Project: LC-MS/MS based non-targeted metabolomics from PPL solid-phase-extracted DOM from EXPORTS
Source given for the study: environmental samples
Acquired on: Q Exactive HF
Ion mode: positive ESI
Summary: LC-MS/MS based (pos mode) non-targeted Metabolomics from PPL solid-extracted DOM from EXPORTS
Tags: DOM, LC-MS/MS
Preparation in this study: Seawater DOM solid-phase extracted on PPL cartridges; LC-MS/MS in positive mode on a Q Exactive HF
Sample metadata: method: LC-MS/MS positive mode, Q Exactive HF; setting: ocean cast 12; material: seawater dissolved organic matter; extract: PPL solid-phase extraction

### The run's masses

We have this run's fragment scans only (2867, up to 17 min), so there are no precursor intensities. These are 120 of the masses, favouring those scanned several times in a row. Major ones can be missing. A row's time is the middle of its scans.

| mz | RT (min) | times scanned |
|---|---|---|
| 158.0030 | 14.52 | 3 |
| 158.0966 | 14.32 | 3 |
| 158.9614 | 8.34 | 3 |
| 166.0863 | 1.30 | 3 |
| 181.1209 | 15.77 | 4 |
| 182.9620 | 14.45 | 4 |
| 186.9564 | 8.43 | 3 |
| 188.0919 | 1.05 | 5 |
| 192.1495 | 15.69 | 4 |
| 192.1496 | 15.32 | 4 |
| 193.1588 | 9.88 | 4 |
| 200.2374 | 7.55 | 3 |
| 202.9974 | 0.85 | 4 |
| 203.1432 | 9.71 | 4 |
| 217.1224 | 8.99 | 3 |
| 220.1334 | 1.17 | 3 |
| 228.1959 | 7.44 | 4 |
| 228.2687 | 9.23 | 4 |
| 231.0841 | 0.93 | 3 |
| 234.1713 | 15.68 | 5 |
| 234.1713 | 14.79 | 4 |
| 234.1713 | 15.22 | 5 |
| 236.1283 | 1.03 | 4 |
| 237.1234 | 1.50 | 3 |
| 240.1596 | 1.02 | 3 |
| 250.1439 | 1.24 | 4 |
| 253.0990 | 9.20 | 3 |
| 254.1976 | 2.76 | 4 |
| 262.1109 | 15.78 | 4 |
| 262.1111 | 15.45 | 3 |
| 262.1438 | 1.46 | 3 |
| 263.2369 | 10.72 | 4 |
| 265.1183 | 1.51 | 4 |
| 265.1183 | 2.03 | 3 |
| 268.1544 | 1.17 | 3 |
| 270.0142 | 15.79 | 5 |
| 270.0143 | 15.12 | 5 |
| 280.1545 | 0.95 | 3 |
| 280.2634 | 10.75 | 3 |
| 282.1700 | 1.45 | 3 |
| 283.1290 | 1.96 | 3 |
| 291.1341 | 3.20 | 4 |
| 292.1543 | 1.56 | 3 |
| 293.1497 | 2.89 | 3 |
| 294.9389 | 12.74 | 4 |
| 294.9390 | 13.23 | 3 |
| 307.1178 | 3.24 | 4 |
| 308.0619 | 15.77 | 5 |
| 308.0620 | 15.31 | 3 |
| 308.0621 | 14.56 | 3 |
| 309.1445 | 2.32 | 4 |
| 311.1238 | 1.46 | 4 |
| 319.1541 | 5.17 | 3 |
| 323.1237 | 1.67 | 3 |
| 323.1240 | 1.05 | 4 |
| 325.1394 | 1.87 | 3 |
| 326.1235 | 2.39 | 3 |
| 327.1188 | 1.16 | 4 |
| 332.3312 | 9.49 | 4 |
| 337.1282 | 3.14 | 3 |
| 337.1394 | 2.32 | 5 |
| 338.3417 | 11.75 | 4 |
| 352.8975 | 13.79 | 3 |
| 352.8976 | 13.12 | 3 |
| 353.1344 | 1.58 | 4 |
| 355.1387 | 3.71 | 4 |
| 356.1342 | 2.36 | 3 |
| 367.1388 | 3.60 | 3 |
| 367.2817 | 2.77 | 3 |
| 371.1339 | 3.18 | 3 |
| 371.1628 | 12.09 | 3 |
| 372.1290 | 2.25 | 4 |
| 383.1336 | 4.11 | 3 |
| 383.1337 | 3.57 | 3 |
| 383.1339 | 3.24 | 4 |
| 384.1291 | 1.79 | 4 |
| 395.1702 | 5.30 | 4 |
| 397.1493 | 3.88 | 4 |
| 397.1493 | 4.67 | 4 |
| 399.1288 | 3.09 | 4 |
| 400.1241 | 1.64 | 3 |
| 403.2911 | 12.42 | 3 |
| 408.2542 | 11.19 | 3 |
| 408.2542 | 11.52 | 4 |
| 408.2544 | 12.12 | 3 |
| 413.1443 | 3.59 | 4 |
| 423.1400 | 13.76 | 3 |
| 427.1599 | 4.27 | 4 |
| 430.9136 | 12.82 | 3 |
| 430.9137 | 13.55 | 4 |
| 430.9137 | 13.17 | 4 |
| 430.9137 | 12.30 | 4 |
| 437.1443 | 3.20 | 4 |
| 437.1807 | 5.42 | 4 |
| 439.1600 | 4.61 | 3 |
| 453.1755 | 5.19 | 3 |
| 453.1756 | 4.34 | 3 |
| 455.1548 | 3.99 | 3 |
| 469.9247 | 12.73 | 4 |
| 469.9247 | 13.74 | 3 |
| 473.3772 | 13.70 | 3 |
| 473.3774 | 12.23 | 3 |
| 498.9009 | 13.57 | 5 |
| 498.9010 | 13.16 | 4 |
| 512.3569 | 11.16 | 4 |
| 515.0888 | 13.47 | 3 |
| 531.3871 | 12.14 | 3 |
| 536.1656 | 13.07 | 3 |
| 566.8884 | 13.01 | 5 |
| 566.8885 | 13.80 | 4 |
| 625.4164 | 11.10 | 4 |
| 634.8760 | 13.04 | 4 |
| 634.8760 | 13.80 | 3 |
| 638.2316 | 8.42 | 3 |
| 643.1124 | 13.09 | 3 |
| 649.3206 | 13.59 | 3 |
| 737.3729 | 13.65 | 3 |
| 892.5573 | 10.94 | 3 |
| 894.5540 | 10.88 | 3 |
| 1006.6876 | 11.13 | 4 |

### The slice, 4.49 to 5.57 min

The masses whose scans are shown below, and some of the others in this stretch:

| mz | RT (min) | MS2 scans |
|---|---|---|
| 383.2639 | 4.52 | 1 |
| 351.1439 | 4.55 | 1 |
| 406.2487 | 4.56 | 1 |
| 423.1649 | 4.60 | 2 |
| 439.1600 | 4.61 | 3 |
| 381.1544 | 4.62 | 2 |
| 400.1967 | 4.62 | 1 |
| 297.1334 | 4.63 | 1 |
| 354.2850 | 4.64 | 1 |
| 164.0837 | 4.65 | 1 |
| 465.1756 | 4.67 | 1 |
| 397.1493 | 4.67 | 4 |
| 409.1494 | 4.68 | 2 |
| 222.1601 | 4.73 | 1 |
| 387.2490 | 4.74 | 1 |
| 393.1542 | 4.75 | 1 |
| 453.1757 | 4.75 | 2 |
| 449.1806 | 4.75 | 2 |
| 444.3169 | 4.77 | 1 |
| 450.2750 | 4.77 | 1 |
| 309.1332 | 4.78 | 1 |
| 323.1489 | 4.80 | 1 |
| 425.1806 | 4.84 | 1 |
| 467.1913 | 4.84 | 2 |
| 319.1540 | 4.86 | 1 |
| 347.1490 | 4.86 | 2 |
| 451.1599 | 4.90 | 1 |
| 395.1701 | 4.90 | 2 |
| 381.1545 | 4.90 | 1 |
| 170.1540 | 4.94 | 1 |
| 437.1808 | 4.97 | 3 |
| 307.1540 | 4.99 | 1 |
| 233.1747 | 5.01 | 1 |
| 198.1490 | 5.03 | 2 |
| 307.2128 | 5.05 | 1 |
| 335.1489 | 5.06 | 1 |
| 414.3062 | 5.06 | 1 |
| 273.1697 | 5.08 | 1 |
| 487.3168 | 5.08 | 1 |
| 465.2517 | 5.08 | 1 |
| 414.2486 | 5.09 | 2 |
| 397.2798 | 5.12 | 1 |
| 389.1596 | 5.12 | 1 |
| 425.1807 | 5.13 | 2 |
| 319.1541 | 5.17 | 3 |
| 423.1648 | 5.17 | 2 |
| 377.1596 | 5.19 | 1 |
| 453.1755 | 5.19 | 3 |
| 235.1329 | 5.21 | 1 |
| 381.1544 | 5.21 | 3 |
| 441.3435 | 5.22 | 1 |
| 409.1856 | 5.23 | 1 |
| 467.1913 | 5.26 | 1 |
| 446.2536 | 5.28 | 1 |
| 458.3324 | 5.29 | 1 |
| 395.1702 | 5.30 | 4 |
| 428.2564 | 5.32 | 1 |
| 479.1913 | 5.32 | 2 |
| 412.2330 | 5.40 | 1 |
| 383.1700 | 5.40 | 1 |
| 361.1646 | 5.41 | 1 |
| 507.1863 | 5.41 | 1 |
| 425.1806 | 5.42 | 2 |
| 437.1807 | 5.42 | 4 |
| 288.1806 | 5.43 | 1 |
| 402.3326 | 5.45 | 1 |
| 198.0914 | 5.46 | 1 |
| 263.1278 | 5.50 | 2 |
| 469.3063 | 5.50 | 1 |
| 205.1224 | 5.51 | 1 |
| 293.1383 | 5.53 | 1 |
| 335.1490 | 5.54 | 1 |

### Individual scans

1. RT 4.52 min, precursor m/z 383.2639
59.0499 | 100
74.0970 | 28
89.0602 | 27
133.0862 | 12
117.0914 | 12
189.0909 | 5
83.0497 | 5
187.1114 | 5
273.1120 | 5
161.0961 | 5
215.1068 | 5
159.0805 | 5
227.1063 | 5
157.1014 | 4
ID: Assigned product ions: 89.0602 C4H9O2+, 59.0499 C3H7O+. Likely formula C18H38O8 ([M+H]+, ion C18H39O8+). Likely class: Organooxygen compounds.

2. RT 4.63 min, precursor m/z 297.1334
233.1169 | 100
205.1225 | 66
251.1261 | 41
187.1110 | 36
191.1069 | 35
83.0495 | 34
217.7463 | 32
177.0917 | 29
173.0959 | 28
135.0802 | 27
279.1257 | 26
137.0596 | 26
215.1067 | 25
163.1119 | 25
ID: Mass differences fit CH2O2 + H2O to 233.1169, C6H10O5 to 135.0802. Fragment formulas: 205.1225 C13H17O2+, 191.1069 C12H15O2+, 83.0495 C5H7O+. Likely formula C15H20O6 ([M+H]+, ion C15H21O6+).

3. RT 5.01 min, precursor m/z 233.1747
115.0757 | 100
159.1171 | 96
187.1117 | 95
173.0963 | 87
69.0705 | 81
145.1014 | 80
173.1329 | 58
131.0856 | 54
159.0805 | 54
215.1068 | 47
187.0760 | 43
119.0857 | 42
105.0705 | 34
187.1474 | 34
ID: Fragments with one fitting formula: 115.0757 C6H11O2+, 69.0705 C5H9+. No formula scored well. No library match.

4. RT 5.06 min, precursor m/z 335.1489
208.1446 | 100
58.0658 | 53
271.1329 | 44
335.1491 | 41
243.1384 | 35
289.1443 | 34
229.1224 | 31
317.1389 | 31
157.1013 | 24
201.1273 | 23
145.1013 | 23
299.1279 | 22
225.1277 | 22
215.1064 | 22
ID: Mass differences fit H2O to 317.1389, 2 H2O to 299.1279, CH2O2 to 289.1443, CH2O2 + H2O to 271.1329. Fragments: 289.1443 C17H21O4+, 271.1329 C17H19O3+, 243.1384 C16H19O2+. Likely formula C18H22O6 ([M+H]+, ion C18H23O6+).

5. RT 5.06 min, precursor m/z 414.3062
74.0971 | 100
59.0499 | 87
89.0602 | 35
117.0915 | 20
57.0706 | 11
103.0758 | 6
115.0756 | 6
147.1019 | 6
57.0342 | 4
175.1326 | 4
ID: Fragment formulas: 117.0915 C6H13O2+, 115.0756 C6H11O2+, 103.0758 C5H11O2+, 89.0602 C4H9O2+, 59.0499 C3H7O+, 57.0706 C4H9+. Best ion formula, uncertain: C19H44NO8+.

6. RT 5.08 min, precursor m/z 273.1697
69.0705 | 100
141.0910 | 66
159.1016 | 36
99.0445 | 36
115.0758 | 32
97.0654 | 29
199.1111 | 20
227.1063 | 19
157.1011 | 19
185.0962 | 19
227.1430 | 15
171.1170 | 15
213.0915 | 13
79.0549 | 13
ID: Peaks explained: 141.0910 C8H13O2+, 69.0705 C5H9+. Best ion formula, uncertain: C14H25O5+.

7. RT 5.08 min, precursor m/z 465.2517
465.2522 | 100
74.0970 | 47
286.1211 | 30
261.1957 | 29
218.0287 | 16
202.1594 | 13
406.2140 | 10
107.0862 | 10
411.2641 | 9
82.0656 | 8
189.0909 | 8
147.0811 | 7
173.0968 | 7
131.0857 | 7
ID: Fragments with one fitting formula: 131.0857 C10H11+, 107.0862 C8H11+, 82.0656 C5H8N+, 74.0970 C4H12N+. No formula scored well. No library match.

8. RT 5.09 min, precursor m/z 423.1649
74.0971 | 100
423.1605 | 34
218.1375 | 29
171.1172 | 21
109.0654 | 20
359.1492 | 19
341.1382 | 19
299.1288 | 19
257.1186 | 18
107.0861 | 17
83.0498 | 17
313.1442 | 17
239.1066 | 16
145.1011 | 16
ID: Mass differences fit CH2O2 + H2O to 359.1492. Assigned product ions: 359.1492 C20H23O6+, 299.1288 C18H19O4+, 171.1172 C13H15+, 109.0654 C7H9O+. Likely formula C21H26O9 ([M+H]+, ion C21H27O9+).

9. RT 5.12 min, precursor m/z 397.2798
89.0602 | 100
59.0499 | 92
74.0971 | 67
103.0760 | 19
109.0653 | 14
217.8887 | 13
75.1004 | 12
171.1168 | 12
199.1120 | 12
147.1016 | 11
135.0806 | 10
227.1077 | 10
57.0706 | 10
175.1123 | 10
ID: Fragment formulas: 103.0760 C5H11O2+, 89.0602 C4H9O2+, 59.0499 C3H7O+. Likely formula C19H40O8 ([M+H]+, ion C19H41O8+).

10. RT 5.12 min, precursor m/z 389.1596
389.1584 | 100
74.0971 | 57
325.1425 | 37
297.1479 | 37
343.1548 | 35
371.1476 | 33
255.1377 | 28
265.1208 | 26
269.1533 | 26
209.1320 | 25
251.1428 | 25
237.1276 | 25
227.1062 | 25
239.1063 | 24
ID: Mass differences fit CH2O2 to 343.1548, C6H10O5 to 227.1062. Assigned product ions: 343.1548 C20H23O5+, 237.1276 C17H17O+. Best ion formula, uncertain: C21H25O7+.

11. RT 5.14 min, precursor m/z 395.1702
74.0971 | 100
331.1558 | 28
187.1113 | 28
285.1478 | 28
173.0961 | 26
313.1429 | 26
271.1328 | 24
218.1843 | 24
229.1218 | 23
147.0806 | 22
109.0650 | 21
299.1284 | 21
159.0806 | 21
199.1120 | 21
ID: Mass differences fit CH2O2 + H2O to 331.1558. Assigned ions: 331.1558 C19H23O5+, 299.1284 C18H19O4+, 271.1328 C17H19O3+, 173.0961 C12H13O+, 147.0806 C10H11O+, 109.0650 C7H9O+. Likely formula C20H26O8 ([M+H]+, ion C20H27O8+).
Chance of each structure for C20H26O8 [M+H]+:
  Glaucarubolone, CC1=CC(=O)C(O)C2(C)C1CC1OC(=O)C(O)C3C(C)C(O)C4(O)OCC13C42, p=8%
  CC1COC2C1C13OC4OC(=O)CC45C(C(C)(C)C)C(O)C(OC1=O)C35C2O, p=4%
  CC1COC2C(O)C34C5CC(C(C)(C)C)C36CC(=O)OC6OC4(C(=O)O5)C12O, p=3%
  something else, p=85%

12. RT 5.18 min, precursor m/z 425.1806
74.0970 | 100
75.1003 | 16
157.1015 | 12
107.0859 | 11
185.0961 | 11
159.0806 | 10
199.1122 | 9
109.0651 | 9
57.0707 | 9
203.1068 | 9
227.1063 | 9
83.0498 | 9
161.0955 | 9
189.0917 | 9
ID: Assigned product ions: 185.0961 C13H13O+, 159.0806 C11H11O+, 157.1015 C12H13+, 107.0859 C8H11+. Best ion formula, uncertain: C21H29O9+. Much of the strong signal is not assigned to this ion.

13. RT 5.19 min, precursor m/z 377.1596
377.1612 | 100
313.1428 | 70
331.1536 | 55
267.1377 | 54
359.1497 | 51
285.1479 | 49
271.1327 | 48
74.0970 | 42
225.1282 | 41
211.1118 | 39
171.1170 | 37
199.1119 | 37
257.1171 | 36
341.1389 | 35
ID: Mass differences fit H2O to 359.1497, 2 H2O to 341.1389. Assigned ions: 359.1497 C20H23O6+, 225.1282 C16H17O+, 211.1118 C15H15O+, 171.1170 C13H15+. Ion formula C20H25O7+; adduct and structure open.

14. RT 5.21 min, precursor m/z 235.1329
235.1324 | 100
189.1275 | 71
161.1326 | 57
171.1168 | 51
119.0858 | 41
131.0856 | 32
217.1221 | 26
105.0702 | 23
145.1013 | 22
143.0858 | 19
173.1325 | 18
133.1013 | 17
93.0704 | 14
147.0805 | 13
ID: Mass differences fit H2O to 217.1221, CH2O2 to 189.1275, CH2O2 + H2O to 171.1168, C2H2O3 to 161.1326. Peaks explained: 189.1275 C13H17O+, 171.1168 C13H15+, 161.1326 C12H17+, 119.0858 C9H11+. Likely formula C14H18O3 ([M+H]+, ion C14H19O3+).

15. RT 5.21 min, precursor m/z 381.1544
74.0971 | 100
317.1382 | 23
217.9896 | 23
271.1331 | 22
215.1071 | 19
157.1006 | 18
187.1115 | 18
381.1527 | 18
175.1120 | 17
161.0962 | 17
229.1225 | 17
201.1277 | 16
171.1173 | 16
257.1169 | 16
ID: Mass differences fit CH2O2 + H2O to 317.1382. Likely formula C19H24O8 ([M+H]+, ion C19H25O8+).

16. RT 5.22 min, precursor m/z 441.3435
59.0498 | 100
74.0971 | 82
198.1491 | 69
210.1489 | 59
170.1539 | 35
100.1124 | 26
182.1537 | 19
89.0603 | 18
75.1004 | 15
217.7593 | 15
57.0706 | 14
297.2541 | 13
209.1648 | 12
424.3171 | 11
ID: Mass differences fit NH3 to 424.3171. Fragments with one fitting formula: 100.1124 C6H14N+, 89.0603 C4H9O2+, 74.0971 C4H12N+. Commonly read as 89.0603 (polyethylene glycol unit), though other structures fit. No formula scored well. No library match.

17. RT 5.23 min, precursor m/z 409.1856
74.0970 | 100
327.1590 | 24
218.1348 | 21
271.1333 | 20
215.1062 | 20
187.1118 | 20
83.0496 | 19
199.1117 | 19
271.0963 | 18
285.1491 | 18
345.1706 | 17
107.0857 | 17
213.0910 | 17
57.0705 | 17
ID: Mass differences fit CH2O2 + H2O to 345.1706. Best ion formula, uncertain: C21H29O8+. Another ion of the same compound would help confirm this.

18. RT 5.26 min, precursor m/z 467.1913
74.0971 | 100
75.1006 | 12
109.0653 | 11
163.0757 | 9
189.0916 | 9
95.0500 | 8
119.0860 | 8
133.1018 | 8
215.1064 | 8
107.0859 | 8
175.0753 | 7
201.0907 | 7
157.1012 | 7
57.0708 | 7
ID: Best ion formula, uncertain: C23H31O10+. A better scan would help confirm this. Much of the strong signal is not assigned to this ion.

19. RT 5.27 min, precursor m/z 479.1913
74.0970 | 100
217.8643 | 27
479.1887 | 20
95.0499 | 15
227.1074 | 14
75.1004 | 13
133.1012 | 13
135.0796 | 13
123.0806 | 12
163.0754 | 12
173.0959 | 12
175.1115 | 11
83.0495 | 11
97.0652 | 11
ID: Assigned ions: 227.1074 C15H15O2+, 133.1012 C10H13+, 95.0499 C6H7O+. Best ion formula, uncertain: C24H31O10+.

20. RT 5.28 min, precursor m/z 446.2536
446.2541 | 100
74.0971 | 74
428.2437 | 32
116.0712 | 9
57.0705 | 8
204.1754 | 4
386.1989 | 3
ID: Mass differences fit H2O to 428.2437. Fragments with one fitting formula: 116.0712 C5H10NO2+, 74.0971 C4H12N+, 57.0705 C4H9+. No formula scored well. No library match.

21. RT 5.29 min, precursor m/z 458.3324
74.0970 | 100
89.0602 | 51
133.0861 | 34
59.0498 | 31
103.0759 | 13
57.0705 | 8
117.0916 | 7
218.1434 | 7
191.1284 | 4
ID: Peaks explained: 133.0861 C6H13O3+, 103.0759 C5H11O2+, 89.0602 C4H9O2+, 59.0498 C3H7O+. Best ion formula, uncertain: C21H48NO9+.

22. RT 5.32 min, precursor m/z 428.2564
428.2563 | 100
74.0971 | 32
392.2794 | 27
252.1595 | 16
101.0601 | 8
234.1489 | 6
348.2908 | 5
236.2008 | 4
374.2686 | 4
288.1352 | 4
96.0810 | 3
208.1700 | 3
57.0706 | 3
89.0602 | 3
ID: Mass differences fit HPO3 to 348.2908. Fragments with one fitting formula: 101.0601 C5H9O2+, 96.0810 C6H10N+, 89.0602 C4H9O2+, 74.0971 C4H12N+. No formula scored well. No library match.

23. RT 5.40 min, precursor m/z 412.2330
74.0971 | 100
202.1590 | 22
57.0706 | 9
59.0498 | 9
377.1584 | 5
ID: Best ion formula, uncertain: C21H34NO7+. The call may need more than this one scan.

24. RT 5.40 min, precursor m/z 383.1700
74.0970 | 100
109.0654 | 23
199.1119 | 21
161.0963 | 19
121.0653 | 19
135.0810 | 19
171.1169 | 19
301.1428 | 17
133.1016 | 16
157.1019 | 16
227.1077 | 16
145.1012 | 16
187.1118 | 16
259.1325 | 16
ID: Fragments: 199.1119 C14H15O+, 171.1169 C13H15+, 161.0963 C11H13O+, 135.0810 C9H11O+, 121.0653 C8H9O+, 109.0654 C7H9O+. Best ion formula, uncertain: C19H27O8+.
Chance of each structure for C19H26O8 [M+H]+:
  Spathulin, C=C1C(=O)OC2C(OC(C)=O)C(C)C3C(O)CC(O)C3(C)C(OC(C)=O)C12, p=14%
  CC(=O)OC1CC2C(=O)C1(C)C(OC(C)=O)C1C(CC2(C)O)OC(=O)C1C, p=6%
  something else, p=80%

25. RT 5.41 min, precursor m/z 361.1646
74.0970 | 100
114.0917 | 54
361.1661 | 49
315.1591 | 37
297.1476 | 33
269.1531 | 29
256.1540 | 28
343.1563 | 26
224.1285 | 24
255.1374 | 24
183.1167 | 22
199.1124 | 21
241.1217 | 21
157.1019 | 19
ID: Mass differences fit CH2O2 to 315.1591, C6H10O5 to 199.1124. Assigned ions: 315.1591 C19H23O4+, 199.1124 C14H15O+, 183.1167 C14H15+. Likely formula C20H24O6 ([M+H]+, ion C20H25O6+).

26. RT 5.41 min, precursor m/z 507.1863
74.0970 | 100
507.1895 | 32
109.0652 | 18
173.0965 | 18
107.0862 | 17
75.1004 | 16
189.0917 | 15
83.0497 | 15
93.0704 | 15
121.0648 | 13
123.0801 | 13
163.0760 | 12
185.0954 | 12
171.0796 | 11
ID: Fragments with one fitting formula: 109.0652 C7H9O+, 107.0862 C8H11+, 93.0704 C7H9+, 83.0497 C5H7O+, 74.0970 C4H12N+. No formula scored well. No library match.

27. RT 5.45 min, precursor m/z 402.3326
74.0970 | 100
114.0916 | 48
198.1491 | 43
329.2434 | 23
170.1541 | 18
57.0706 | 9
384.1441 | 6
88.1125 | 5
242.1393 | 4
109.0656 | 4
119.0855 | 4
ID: Fragments with one fitting formula: 170.1541 C10H20NO+, 114.0916 C6H12NO+, 88.1125 C5H14N+, 74.0970 C4H12N+. Candidate ion formulas, none certain: C21H44N3O4+ 0.11. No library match.

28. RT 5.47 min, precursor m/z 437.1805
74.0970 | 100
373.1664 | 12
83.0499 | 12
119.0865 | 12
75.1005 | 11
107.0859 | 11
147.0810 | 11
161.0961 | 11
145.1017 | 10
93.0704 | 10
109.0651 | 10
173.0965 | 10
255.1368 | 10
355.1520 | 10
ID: Mass differences fit CH2O2 + H2O to 373.1664. Fragment formulas: 373.1664 C21H25O6+, 119.0865 C9H11+, 107.0859 C8H11+, 83.0499 C5H7O+. Best ion formula, uncertain: C22H29O9+.

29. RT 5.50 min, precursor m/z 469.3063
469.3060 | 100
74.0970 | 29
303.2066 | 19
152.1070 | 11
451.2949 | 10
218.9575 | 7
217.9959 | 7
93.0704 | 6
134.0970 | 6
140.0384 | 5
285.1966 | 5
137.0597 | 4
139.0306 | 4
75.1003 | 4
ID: Best ion formula, uncertain: C28H41N2O4+.

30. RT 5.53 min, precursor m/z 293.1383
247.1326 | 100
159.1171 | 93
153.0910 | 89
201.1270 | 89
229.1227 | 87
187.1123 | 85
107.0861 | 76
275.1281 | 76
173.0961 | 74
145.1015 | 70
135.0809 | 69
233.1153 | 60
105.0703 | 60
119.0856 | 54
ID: Mass differences fit H2O to 275.1281, CH2O2 to 247.1326, CH2O2 + H2O to 229.1227. Peaks explained: 159.1171 C12H15+, 153.0910 C9H13O2+. Likely formula C16H20O5 ([M+H]+, ion C16H21O5+).

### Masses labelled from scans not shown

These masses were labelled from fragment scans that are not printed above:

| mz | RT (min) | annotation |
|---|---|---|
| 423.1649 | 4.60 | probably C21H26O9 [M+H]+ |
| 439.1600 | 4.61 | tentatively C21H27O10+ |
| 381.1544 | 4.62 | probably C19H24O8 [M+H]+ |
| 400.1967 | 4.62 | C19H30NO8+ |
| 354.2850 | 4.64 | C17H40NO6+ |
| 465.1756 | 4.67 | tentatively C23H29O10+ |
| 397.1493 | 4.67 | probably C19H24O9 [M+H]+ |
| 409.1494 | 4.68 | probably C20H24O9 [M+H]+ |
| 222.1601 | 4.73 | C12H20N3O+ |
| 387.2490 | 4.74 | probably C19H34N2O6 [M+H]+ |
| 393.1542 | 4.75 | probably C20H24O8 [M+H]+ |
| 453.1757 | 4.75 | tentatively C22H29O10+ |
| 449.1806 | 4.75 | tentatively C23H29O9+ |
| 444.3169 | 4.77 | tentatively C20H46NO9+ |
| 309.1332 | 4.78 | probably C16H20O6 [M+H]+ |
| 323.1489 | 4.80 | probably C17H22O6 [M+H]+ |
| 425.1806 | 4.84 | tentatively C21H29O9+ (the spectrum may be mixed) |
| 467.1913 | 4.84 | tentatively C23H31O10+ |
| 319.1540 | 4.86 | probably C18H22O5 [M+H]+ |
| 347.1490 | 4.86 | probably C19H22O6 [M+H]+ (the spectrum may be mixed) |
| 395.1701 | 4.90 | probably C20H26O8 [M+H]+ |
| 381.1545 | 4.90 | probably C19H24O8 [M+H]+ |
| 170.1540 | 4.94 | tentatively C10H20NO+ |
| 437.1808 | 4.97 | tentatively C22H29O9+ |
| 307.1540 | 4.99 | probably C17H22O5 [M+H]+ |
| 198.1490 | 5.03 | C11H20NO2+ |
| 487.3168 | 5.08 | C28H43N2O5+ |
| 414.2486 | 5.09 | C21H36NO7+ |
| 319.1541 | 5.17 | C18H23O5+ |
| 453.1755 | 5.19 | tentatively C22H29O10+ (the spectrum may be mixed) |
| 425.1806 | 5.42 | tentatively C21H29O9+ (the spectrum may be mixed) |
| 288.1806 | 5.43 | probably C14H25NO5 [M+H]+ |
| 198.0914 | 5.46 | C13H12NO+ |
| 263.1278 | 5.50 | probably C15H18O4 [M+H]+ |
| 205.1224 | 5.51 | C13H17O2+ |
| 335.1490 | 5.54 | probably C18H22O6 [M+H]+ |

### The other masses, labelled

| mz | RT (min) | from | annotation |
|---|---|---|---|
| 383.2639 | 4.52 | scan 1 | probably C18H38O8 [M+H]+ |
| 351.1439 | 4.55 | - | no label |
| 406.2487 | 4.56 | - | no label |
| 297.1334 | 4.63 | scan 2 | probably C15H20O6 [M+H]+ |
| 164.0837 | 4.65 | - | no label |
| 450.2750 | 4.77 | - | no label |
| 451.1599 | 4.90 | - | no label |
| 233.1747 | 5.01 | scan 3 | no label |
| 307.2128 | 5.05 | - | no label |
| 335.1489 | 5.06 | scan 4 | probably C18H22O6 [M+H]+ |
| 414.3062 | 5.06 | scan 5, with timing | probably [M+NH4]+ of the molecule that gives 397.2798 (C19H40O8) |
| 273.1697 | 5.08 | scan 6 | tentatively C14H25O5+ |
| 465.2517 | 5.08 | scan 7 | no label |
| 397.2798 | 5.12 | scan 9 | probably C19H40O8 [M+H]+ |
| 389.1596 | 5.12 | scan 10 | tentatively C21H25O7+ |
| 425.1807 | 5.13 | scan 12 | tentatively C21H29O9+ (the spectrum may be mixed) |
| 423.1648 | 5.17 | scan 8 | probably C21H26O9 [M+H]+ |
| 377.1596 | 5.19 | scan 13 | C20H25O7+ |
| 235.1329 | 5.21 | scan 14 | probably C14H18O3 [M+H]+ |
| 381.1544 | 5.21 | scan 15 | probably C19H24O8 [M+H]+ |
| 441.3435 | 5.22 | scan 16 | no label |
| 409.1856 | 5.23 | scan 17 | tentatively C21H29O8+ |
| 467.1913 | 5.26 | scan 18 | tentatively C23H31O10+ (the spectrum may be mixed) |
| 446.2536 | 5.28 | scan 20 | no label |
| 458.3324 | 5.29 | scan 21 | tentatively C21H48NO9+ |
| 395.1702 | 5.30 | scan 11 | probably C20H26O8 [M+H]+ |
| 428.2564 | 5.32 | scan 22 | no label |
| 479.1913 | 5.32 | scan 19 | tentatively C24H31O10+ |
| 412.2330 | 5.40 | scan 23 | tentatively C21H34NO7+ |
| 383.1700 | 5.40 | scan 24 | tentatively C19H27O8+ |
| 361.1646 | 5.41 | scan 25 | probably C20H24O6 [M+H]+ |
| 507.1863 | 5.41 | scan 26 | no label |
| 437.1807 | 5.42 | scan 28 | tentatively C22H29O9+ |
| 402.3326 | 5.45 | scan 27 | no label |
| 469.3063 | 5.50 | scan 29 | tentatively C28H41N2O4+ |
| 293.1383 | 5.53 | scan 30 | probably C16H20O5 [M+H]+ |

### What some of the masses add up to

- At 5.12 min, 2 masses probably come from one molecule, C19H40O8: 397.2798 [M+H]+ and 414.3062 [M+NH4]+.